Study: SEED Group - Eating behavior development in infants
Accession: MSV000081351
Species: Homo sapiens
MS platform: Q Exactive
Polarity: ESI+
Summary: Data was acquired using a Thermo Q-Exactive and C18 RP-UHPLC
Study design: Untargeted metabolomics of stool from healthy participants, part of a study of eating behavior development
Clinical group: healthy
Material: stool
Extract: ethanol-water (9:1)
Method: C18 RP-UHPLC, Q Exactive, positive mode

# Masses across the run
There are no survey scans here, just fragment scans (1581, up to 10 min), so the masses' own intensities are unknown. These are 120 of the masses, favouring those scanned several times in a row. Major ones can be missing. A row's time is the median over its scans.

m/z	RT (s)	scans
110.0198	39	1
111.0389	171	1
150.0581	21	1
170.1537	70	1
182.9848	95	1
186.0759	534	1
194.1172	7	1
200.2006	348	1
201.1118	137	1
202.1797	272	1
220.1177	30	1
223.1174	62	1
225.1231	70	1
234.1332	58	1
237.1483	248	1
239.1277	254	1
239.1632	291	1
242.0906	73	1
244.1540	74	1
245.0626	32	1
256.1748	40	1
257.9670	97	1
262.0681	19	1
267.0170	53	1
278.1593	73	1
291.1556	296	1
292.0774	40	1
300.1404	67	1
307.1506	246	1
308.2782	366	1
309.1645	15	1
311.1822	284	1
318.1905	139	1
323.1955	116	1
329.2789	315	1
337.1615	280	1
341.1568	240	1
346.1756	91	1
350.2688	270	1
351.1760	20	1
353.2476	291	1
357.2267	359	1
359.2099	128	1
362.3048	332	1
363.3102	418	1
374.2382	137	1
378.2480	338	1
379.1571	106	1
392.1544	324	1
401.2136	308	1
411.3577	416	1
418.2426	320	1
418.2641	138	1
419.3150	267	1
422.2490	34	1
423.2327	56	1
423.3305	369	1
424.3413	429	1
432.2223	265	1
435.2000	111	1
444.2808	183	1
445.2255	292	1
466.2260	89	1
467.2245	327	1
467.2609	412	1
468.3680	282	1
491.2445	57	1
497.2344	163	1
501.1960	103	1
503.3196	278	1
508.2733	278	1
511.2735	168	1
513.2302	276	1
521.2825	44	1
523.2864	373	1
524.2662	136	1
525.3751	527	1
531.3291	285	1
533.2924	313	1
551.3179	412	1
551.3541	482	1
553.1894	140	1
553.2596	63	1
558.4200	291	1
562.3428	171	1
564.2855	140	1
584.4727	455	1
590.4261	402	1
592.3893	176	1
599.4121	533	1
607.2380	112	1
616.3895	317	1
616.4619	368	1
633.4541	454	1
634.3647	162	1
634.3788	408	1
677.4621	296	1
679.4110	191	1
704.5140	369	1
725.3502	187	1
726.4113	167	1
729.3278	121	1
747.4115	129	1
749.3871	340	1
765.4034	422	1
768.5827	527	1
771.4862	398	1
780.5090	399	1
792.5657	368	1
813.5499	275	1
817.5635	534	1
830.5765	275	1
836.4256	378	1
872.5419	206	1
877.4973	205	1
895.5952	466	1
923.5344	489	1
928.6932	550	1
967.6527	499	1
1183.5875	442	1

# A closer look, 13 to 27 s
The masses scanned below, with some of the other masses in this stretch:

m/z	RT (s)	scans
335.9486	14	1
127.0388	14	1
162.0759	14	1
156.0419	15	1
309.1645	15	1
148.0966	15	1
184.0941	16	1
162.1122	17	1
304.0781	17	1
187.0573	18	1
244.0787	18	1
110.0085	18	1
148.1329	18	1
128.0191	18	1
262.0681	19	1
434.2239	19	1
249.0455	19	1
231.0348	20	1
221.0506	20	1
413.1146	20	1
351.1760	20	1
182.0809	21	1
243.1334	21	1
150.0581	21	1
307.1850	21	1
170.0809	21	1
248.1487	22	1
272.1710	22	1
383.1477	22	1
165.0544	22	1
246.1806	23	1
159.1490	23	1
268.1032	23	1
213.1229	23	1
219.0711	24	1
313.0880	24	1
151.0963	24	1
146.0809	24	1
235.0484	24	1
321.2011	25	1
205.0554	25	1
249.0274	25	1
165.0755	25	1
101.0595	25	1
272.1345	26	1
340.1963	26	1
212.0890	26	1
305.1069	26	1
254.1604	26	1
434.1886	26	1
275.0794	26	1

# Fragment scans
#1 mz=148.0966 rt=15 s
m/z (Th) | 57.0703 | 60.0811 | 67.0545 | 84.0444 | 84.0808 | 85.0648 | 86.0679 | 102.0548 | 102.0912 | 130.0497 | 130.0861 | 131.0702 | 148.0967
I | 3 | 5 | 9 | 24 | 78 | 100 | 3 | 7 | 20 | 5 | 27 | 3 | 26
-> Composition C6H14NO3+; not identified further. (p = 1.00). Likely class: Carboxylic acids and derivatives.
Annotated peaks: 60.0811 C3H10N+ (loss of C3H4O3) | 67.0545 C5H7+ | 84.0444 C4H6NO+ | 84.0808 C5H10N+ (loss of CH2O2 + H2O) | 85.0648 C5H9O+ (loss of CH5NO2) | 102.0548 C4H8NO2+ (loss of C2H6O) | 102.0912 C5H12NO+ (loss of CH2O2) | 130.0861 C6H12NO2+ (loss of H2O) | 148.0967 precursor

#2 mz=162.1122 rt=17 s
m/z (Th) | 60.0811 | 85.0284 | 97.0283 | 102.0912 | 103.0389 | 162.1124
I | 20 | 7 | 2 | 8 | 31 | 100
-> Composition C7H16NO3+; not identified further. (p = 1.00).
Annotated peaks: 60.0811 C3H10N+ (loss of C4H6O3) | 85.0284 C4H5O2+ | 102.0912 C5H12NO+ (loss of C2H4O2) | 103.0389 C4H7O3+ (loss of C3H9N) | 162.1124 precursor

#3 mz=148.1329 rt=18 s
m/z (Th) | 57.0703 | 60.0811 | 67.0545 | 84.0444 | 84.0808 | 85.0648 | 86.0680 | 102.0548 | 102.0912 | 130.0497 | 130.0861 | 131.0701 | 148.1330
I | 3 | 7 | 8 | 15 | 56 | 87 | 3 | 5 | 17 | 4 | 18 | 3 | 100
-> Composition C7H18NO2+; not identified further. (p = 0.99).
Annotated peaks: 60.0811 C3H10N+ (loss of C4H8O2) | 67.0545 C5H7+ | 84.0808 C5H10N+ | 85.0648 C5H9O+ | 102.0912 C5H12NO+ (loss of C2H6O) | 148.1330 precursor

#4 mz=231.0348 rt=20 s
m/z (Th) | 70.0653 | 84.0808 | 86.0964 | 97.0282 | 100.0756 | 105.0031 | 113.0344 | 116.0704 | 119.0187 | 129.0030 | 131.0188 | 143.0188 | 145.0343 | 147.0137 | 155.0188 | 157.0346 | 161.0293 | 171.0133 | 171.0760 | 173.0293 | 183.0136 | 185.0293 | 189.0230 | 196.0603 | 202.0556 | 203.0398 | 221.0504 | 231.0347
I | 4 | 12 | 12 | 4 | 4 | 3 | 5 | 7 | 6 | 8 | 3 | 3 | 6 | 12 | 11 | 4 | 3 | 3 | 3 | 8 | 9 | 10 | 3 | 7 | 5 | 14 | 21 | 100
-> Neutral losses: CO to 203.0398, CH2O2 to 185.0293, C2H2O3 to 157.0346, C3H2O3 to 145.0343.

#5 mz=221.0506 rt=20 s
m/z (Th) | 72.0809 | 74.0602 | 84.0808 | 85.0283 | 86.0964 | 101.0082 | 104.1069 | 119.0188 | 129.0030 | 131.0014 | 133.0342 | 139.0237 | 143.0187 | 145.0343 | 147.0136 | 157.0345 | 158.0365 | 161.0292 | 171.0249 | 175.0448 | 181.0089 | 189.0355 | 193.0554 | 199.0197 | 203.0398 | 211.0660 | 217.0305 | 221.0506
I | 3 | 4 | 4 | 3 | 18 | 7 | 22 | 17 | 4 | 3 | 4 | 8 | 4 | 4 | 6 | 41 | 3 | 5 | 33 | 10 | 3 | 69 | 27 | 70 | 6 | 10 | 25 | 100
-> Neutral losses: CO to 193.0554, CH2O2 to 175.0448, CH2O2 + H2O to 157.0345.

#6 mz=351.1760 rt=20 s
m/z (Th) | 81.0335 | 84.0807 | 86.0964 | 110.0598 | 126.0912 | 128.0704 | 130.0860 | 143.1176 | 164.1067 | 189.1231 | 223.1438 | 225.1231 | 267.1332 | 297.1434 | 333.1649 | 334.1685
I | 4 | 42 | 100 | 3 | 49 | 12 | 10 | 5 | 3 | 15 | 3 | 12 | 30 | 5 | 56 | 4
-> C14H27N2O8+; most likely C14H26N2O8 as [M+H]+. No structure assigned. (p = 0.95). Likely class: Carboxylic acids and derivatives.
Annotated peaks: 84.0807 C5H10N+ | 86.0964 C5H12N+ | 126.0912 C7H12NO+ | 128.0704 C6H10NO2+ | 130.0860 C6H12NO2+ | 143.1176 C7H15N2O+ | 189.1231 C8H17N2O3+ (loss of C6H10O5) | 225.1231 C11H17N2O3+ | 267.1332 C13H19N2O4+ | 297.1434 C14H21N2O5+ (loss of 3 H2O) | 333.1649 C14H25N2O7+ (loss of H2O)

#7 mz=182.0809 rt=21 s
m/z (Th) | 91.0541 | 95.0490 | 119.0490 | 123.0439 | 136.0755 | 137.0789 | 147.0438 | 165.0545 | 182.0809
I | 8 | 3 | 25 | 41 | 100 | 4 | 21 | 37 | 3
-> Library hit: Tyrosine; C9H11NO3; [M+H]+; NC(Cc1ccc(O)cc1)C(=O)O.
Annotated peaks: 91.0541 C7H7+ (loss of C2H5NO3) | 95.0490 C6H7O+ (loss of C3H5NO2) | 119.0490 C8H7O+ (loss of CH5NO2) | 123.0439 C7H7O2+ (loss of C2H5NO) | 136.0755 C8H10NO+ (loss of CH2O2) | 147.0438 C9H7O2+ (loss of H2O + NH3) | 165.0545 C9H9O3+ (loss of NH3) | 182.0809 precursor

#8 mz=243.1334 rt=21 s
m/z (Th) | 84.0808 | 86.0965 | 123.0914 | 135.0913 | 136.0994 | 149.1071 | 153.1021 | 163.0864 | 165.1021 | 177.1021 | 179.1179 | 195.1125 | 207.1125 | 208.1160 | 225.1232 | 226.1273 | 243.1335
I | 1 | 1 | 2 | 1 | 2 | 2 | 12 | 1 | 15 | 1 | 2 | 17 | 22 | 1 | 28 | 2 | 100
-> Composition C11H19N2O4+; not identified further. (p = 1.00).
Annotated peaks: 123.0914 C7H11N2+ (loss of C4H8O4) | 135.0913 C8H11N2+ (loss of C3H8O4) | 149.1071 C9H13N2+ (loss of C2H6O4) | 153.1021 C8H13N2O+ (loss of C3H6O3) | 165.1021 C9H13N2O+ (loss of C2H6O3) | 179.1179 C10H15N2O+ (loss of CH2O2 + H2O) | 195.1125 C10H15N2O2+ (loss of CH4O2) | 207.1125 C11H15N2O2+ (loss of 2 H2O) | 225.1232 C11H17N2O3+ (loss of H2O) | 243.1335 precursor

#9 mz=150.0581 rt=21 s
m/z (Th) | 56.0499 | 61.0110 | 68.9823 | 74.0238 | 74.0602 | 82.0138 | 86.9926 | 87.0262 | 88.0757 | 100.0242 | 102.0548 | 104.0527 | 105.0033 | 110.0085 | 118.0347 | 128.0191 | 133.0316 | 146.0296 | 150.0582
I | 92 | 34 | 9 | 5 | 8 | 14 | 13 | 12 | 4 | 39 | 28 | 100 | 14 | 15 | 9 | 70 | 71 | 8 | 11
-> [M+H]+ of C5H11NO2S. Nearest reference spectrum Methionine, CSCCC(N)C(=O)O; the fit is partial, so an isomer is as likely. Belongs to Carboxylic acids and derivatives.
Annotated peaks: 56.0499 C3H6N+ (loss of C2H6O2S) | 61.0110 C2H5S+ (loss of C3H7NO2) | 74.0238 C2H4NO2+ (loss of C3H8S) | 74.0602 C3H8NO+ (loss of C2H4OS) | 87.0262 C4H7S+ (loss of CH5NO2) | 102.0548 C4H8NO2+ (loss of CH4S) | 104.0527 C4H10NS+ (loss of CH2O2) | 133.0316 C5H9O2S+ (loss of NH3) | 150.0582 precursor

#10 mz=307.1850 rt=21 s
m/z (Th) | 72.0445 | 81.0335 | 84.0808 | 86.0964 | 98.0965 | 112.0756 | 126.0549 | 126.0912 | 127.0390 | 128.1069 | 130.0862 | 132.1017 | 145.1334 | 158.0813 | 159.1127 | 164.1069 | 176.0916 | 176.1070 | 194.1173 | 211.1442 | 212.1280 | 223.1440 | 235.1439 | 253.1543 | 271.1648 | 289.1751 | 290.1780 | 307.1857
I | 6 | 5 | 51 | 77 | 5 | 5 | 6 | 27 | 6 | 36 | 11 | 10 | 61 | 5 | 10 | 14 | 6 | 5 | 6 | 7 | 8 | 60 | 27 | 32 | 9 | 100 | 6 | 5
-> C13H27N2O6+; most likely C13H26N2O6 as [M+H]+. No structure assigned. (p = 0.96). Likely class: Organooxygen compounds.
Annotated peaks: 72.0445 C3H6NO+ | 81.0335 C5H5O+ | 84.0808 C5H10N+ | 86.0964 C5H12N+ | 98.0965 C6H12N+ | 112.0756 C6H10NO+ (loss of C7H17NO5) | 126.0549 C6H8NO2+ | 126.0912 C7H12NO+ (loss of C6H15NO5) | 127.0390 C6H7O3+ | 128.1069 C7H14NO+ (loss of C6H13NO5) | 130.0862 C6H12NO2+ (loss of C7H15NO4) | 132.1017 C6H14NO2+ (loss of C7H13NO4) | 145.1334 C7H17N2O+ (loss of C6H10O5) | 158.0813 C7H12NO3+ (loss of C6H15NO3) | 159.1127 C7H15N2O2+ (loss of C6H12O4) | 164.1069 C10H14NO+ | 176.0916 C7H14NO4+ (loss of C6H13NO2) | 176.1070 C11H14NO+ | 194.1173 C11H16NO2+ | 211.1442 C11H19N2O2+ | 212.1280 C11H18NO3+ | 223.1440 C12H19N2O2+ | 235.1439 C13H19N2O2+ | 253.1543 C13H21N2O3+ (loss of 3 H2O) | 271.1648 C13H23N2O4+ (loss of 2 H2O) | 289.1751 C13H25N2O5+ (loss of H2O) | 307.1857 precursor
Chance of each structure for C13H26N2O6 [M+H]+: 0.18 CC(=O)NCCCCCNCC(=O)C(O)C(O)C(O)CO (in silico) | 0.03 CC(=O)NCCCCCNCC1(O)OC(CO)C(O)C1O (in silico) | 0.79 not listed

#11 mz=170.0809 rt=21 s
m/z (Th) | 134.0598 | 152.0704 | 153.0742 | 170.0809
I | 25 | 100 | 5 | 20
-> Composition C8H12NO3+; not identified further. (p = 1.00).
Annotated peaks: 134.0598 C8H8NO+ (loss of 2 H2O) | 152.0704 C8H10NO2+ (loss of H2O) | 170.0809 precursor

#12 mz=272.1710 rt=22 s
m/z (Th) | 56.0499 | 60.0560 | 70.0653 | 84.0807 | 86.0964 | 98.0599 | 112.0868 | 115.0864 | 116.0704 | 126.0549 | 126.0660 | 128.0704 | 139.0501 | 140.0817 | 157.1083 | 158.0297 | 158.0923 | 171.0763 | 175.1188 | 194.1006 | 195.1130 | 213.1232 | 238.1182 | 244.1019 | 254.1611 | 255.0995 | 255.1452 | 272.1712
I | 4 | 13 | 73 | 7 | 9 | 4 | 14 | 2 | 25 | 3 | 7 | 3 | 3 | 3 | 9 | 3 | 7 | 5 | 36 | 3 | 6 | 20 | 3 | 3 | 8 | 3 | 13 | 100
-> [M+H]+ of C11H21N5O3. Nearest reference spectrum Prolylarginine, N=C(N)NCCCC(NC(=O)C1CCCN1)C(=O)O; the fit is partial, so an isomer is as likely.
Annotated peaks: 70.0653 C4H8N+ | 84.0807 C5H10N+ (loss of C6H12N4O3) | 98.0599 C5H8NO+ (loss of C6H14N4O2) | 112.0868 C5H10N3+ (loss of C6H12N2O3) | 115.0864 C5H11N2O+ (loss of C6H11N3O2) | 116.0704 C5H10NO2+ (loss of C6H12N4O) | 140.0817 C6H10N3O+ (loss of C5H12N2O2) | 157.1083 C6H13N4O+ (loss of C5H9NO2) | 158.0923 C6H12N3O2+ (loss of C5H10N2O) | 175.1188 C6H15N4O2+ (loss of C5H7NO) | 195.1130 C10H15N2O2+ (loss of CH7N3O) | 213.1232 C10H17N2O3+ (loss of CH5N3) | 254.1611 C11H20N5O2+ (loss of H2O) | 255.1452 C11H19N4O3+ (loss of NH3) | 272.1712 precursor

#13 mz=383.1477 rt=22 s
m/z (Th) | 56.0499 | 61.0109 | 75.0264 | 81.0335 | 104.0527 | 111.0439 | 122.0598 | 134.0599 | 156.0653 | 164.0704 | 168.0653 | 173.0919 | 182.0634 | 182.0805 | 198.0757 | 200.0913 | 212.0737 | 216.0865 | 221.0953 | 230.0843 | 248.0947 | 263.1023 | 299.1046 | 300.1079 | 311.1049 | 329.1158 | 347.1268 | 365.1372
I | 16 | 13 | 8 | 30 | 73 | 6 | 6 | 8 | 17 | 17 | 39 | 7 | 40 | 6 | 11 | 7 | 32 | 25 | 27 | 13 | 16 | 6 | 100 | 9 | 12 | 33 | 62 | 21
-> C14H27N2O8S+; most likely C14H26N2O8S as [M+H]+. No structure assigned. (p = 0.96). Likely class: Carboxylic acids and derivatives.
Annotated peaks: 56.0499 C3H6N+ | 61.0109 C2H5S+ | 75.0264 C3H7S+ | 81.0335 C5H5O+ | 104.0527 C4H10NS+ | 111.0439 C6H7O2+ | 122.0598 C7H8NO+ | 134.0599 C8H8NO+ | 156.0653 C7H10NO3+ | 164.0704 C9H10NO2+ | 168.0653 C8H10NO3+ | 173.0919 C7H13N2O3+ | 182.0634 C9H12NOS+ | 182.0805 C9H12NO3+ | 198.0757 C9H12NO4+ | 200.0913 C9H14NO4+ (loss of C5H13NO4S) | 216.0865 C9H14NO5+ (loss of C5H13NO3S) | 221.0953 C8H17N2O3S+ (loss of C6H10O5) | 230.0843 C10H16NO3S+ (loss of C4H11NO5) | 248.0947 C10H18NO4S+ (loss of C4H9NO4) | 263.1023 C13H15N2O4+ | 299.1046 C13H19N2O4S+ | 311.1049 C14H19N2O4S+ | 329.1158 C14H21N2O5S+ (loss of 3 H2O) | 347.1268 C14H23N2O6S+ (loss of 2 H2O) | 365.1372 C14H25N2O7S+ (loss of H2O)
Chance of each structure for C14H26N2O8S [M+H]+: 0.09 CSCCC(NCC(=O)C(O)C(O)C(O)CO)C(=O)NC(C)C(=O)O (in silico) | 0.03 CSCCC(NC(=O)C(C)NCC(=O)C(O)C(O)C(O)CO)C(=O)O (in silico) | 0.88 not listed

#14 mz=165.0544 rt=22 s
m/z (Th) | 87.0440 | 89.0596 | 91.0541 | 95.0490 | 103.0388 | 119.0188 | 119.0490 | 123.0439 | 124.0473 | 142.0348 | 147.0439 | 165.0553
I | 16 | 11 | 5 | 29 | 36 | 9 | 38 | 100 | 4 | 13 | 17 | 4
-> Comes out with scan 7, and the two masses fit one molecule, C9H11NO3, as [M+H]+ there and [M+H-NH3]+ here. So this ion is probably C9H9O3+.
Annotated peaks: 91.0541 C7H7+ (loss of C2H2O3) | 95.0490 C6H7O+ (loss of C3H2O2) | 119.0490 C8H7O+ (loss of CH2O2) | 123.0439 C7H7O2+ (loss of C2H2O) | 147.0439 C9H7O2+ (loss of H2O) | 165.0553 precursor

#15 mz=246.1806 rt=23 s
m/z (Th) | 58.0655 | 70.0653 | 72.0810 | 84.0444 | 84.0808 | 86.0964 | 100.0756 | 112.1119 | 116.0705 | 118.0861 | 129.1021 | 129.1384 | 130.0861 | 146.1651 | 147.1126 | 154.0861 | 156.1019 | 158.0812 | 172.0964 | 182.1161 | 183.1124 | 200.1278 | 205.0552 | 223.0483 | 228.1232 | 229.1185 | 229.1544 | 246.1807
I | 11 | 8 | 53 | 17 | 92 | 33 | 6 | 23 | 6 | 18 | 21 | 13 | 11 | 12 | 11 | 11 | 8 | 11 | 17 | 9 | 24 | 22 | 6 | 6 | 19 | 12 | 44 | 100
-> C11H24N3O3+; most likely C11H23N3O3 as [M+H]+. No structure assigned. (p = 0.94). Likely class: Carboxylic acids and derivatives.
Annotated peaks: 58.0655 C3H8N+ (loss of C8H16N2O3) | 70.0653 C4H8N+ (loss of C7H16N2O3) | 72.0810 C4H10N+ (loss of C7H14N2O3) | 84.0444 C4H6NO+ (loss of C7H18N2O2) | 84.0808 C5H10N+ (loss of C6H14N2O3) | 86.0964 C5H12N+ (loss of C6H12N2O3) | 100.0756 C5H10NO+ (loss of C6H14N2O2) | 112.1119 C7H14N+ (loss of C4H10N2O3) | 116.0705 C5H10NO2+ (loss of C6H14N2O) | 118.0861 C5H12NO2+ (loss of C6H12N2O) | 129.1021 C6H13N2O+ (loss of C5H11NO2) | 129.1384 C7H17N2+ (loss of C4H7NO3) | 130.0861 C6H12NO2+ (loss of C5H12N2O) | 146.1651 C7H20N3+ (loss of C4H4O3) | 147.1126 C6H15N2O2+ (loss of C5H9NO) | 154.0861 C8H12NO2+ | 156.1019 C8H14NO2+ (loss of C3H10N2O) | 158.0812 C7H12NO3+ (loss of C4H12N2) | 172.0964 C8H14NO3+ (loss of C3H10N2) | 183.1124 C9H15N2O2+ | 200.1278 C10H18NO3+ (loss of CH6N2) | 229.1544 C11H21N2O3+ (loss of NH3) | 246.1807 precursor
Chance of each structure for C11H23N3O3 [M+H]+: 0.45 N8-succinylspermidine, NCCCNCCCCNC(=O)CCC(=O)O | 0.55 not listed

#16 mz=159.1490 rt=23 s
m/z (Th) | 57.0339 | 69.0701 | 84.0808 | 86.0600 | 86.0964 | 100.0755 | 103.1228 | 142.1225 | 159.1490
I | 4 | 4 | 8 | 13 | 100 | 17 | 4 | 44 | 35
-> [M+H]+ of C3:0 Cadaverine (C8H18N2O); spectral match. CCC(=O)NCCCCCN.
Annotated peaks: 57.0339 C3H5O+ (loss of C5H14N2) | 69.0701 C5H9+ (loss of C3H10N2O) | 84.0808 C5H10N+ (loss of C3H9NO) | 86.0600 C4H8NO+ (piece *CNC(=O)CC) | 86.0964 C5H12N+ (piece *CCCCCN) | 100.0755 C5H10NO+ (piece *CCNC(=O)CC) | 103.1228 C5H15N2+ (piece *NCCCCCN) | 142.1225 C8H16NO+ (loss of NH3) | 159.1490 precursor

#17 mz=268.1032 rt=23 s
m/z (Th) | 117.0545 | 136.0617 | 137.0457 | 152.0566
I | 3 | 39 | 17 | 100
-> C10H14N5O4+; most likely C10H13N5O4 as [M+H]+. No structure assigned. (p = 0.98). Likely class: Purine nucleosides.
Annotated peaks: 136.0617 C5H6N5+ (loss of C5H8O4) | 137.0457 C5H5N4O+ (loss of C5H9NO3) | 152.0566 C5H6N5O+ (loss of C5H8O3)
Chance of each structure for C10H13N5O4 [M+H]+: 0.14 2'-Deoxyguanosine, N=c1nc(O)c2ncn(C3CC(O)C(CO)O3)c2[nH]1 | 0.86 not listed

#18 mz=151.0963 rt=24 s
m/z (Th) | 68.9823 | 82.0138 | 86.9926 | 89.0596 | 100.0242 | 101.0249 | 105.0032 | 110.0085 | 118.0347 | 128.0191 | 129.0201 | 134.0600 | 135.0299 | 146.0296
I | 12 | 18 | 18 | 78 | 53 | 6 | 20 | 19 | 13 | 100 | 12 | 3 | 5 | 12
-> Composition C6H15O4+; not identified further. Much of the strong signal is not assigned to this ion.

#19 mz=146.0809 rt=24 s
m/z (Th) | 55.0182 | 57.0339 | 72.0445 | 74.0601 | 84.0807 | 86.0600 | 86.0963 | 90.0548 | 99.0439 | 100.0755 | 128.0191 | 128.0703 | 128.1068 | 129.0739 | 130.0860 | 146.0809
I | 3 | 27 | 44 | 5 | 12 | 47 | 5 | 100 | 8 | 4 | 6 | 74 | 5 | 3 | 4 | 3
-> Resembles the [M+H]+ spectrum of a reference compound (CCCCC(=O)NCCC(=O)O, m/z 174.1125); the precursor differs by -C2H4. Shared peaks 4, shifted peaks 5. So [M+H]+ of C6H11NO3. Treat the relationship as a lead only.
Annotated peaks: 55.0182 C3H3O+ (loss of C3H9NO2) | 57.0339 C3H5O+ (loss of C3H7NO2) | 72.0445 C3H6NO+ (loss of C3H6O2) | 74.0601 C3H8NO+ (loss of C3H4O2) | 86.0600 C4H8NO+ (loss of C2H4O2) | 90.0548 C3H8NO2+ (loss of C3H4O) | 100.0755 C5H10NO+ (loss of CH2O2) | 128.0703 C6H10NO2+ (loss of H2O) | 146.0809 precursor

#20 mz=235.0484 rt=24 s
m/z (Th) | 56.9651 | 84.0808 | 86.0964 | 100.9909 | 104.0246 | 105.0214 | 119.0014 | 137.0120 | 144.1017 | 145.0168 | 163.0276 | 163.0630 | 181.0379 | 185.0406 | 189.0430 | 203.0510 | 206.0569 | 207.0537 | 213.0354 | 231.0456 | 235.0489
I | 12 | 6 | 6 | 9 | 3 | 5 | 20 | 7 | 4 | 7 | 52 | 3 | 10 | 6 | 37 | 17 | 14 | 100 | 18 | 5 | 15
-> Reads as metal adduct ion. (p = 0.90)

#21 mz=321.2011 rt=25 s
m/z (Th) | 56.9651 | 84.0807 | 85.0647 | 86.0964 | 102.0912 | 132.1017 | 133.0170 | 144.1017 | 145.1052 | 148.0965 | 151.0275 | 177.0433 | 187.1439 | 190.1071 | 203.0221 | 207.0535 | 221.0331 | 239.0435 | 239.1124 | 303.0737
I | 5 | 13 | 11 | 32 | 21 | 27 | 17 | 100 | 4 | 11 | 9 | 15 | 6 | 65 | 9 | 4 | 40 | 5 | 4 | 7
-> Tentative composition C14H29N2O6+. (p = 0.55).
Annotated peaks: 84.0807 C5H10N+ | 85.0647 C5H9O+ | 86.0964 C5H12N+ | 102.0912 C5H12NO+ | 132.1017 C6H14NO2+ (loss of C8H15NO4) | 144.1017 C7H14NO2+ (loss of C7H15NO4) | 148.0965 C6H14NO3+ (loss of C8H15NO3) | 187.1439 C9H19N2O2+ (loss of C5H10O4) | 190.1071 C8H16NO4+ (loss of C6H13NO2)

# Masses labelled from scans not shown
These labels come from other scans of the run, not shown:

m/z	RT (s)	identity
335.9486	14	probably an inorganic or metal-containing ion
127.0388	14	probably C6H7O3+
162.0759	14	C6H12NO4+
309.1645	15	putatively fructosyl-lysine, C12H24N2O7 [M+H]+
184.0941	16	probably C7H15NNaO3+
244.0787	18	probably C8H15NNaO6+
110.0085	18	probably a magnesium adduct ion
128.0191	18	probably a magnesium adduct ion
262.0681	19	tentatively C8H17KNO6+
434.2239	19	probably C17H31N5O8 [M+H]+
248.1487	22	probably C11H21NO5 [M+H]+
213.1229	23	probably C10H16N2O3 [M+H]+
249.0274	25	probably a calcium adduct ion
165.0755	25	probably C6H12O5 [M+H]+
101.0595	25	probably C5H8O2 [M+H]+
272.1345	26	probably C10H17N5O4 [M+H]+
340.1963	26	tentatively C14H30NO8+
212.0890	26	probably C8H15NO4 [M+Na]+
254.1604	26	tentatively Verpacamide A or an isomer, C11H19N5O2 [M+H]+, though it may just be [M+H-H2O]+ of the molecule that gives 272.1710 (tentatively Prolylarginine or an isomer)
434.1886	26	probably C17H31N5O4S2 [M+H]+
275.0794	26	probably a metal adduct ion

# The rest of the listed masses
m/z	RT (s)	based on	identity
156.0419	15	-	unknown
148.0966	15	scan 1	C6H14NO3+
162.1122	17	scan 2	C7H16NO3+
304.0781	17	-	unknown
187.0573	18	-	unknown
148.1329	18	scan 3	C7H18NO2+
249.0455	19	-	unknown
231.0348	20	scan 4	unknown
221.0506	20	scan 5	unknown
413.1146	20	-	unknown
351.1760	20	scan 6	probably C14H26N2O8 [M+H]+
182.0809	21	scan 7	putatively Tyrosine, C9H11NO3 [M+H]+
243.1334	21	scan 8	C11H19N2O4+
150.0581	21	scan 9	tentatively Methionine or an isomer, C5H11NO2S [M+H]+
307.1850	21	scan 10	probably C13H26N2O6 [M+H]+
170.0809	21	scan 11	C8H12NO3+
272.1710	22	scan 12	tentatively Prolylarginine or an isomer, C11H21N5O3 [M+H]+
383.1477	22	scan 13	probably C14H26N2O8S [M+H]+
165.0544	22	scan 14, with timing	probably [M+H-NH3]+ of the molecule that gives 182.0809 (putatively Tyrosine)
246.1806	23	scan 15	probably C11H23N3O3 [M+H]+
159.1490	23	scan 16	putatively C3:0 Cadaverine, C8H18N2O [M+H]+
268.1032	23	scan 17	probably C10H13N5O4 [M+H]+
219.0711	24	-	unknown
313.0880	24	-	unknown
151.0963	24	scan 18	probably C6H15O4+ (the spectrum may be mixed)
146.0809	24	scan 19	probably C6H11NO3 [M+H]+
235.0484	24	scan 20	probably a metal adduct ion
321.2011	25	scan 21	tentatively C14H29N2O6+
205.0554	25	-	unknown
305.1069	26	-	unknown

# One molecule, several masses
- At 21 s, 2 masses probably come from one molecule, putatively Tyrosine (C9H11NO3): 182.0809 [M+H]+ and 165.0544 [M+H-NH3]+.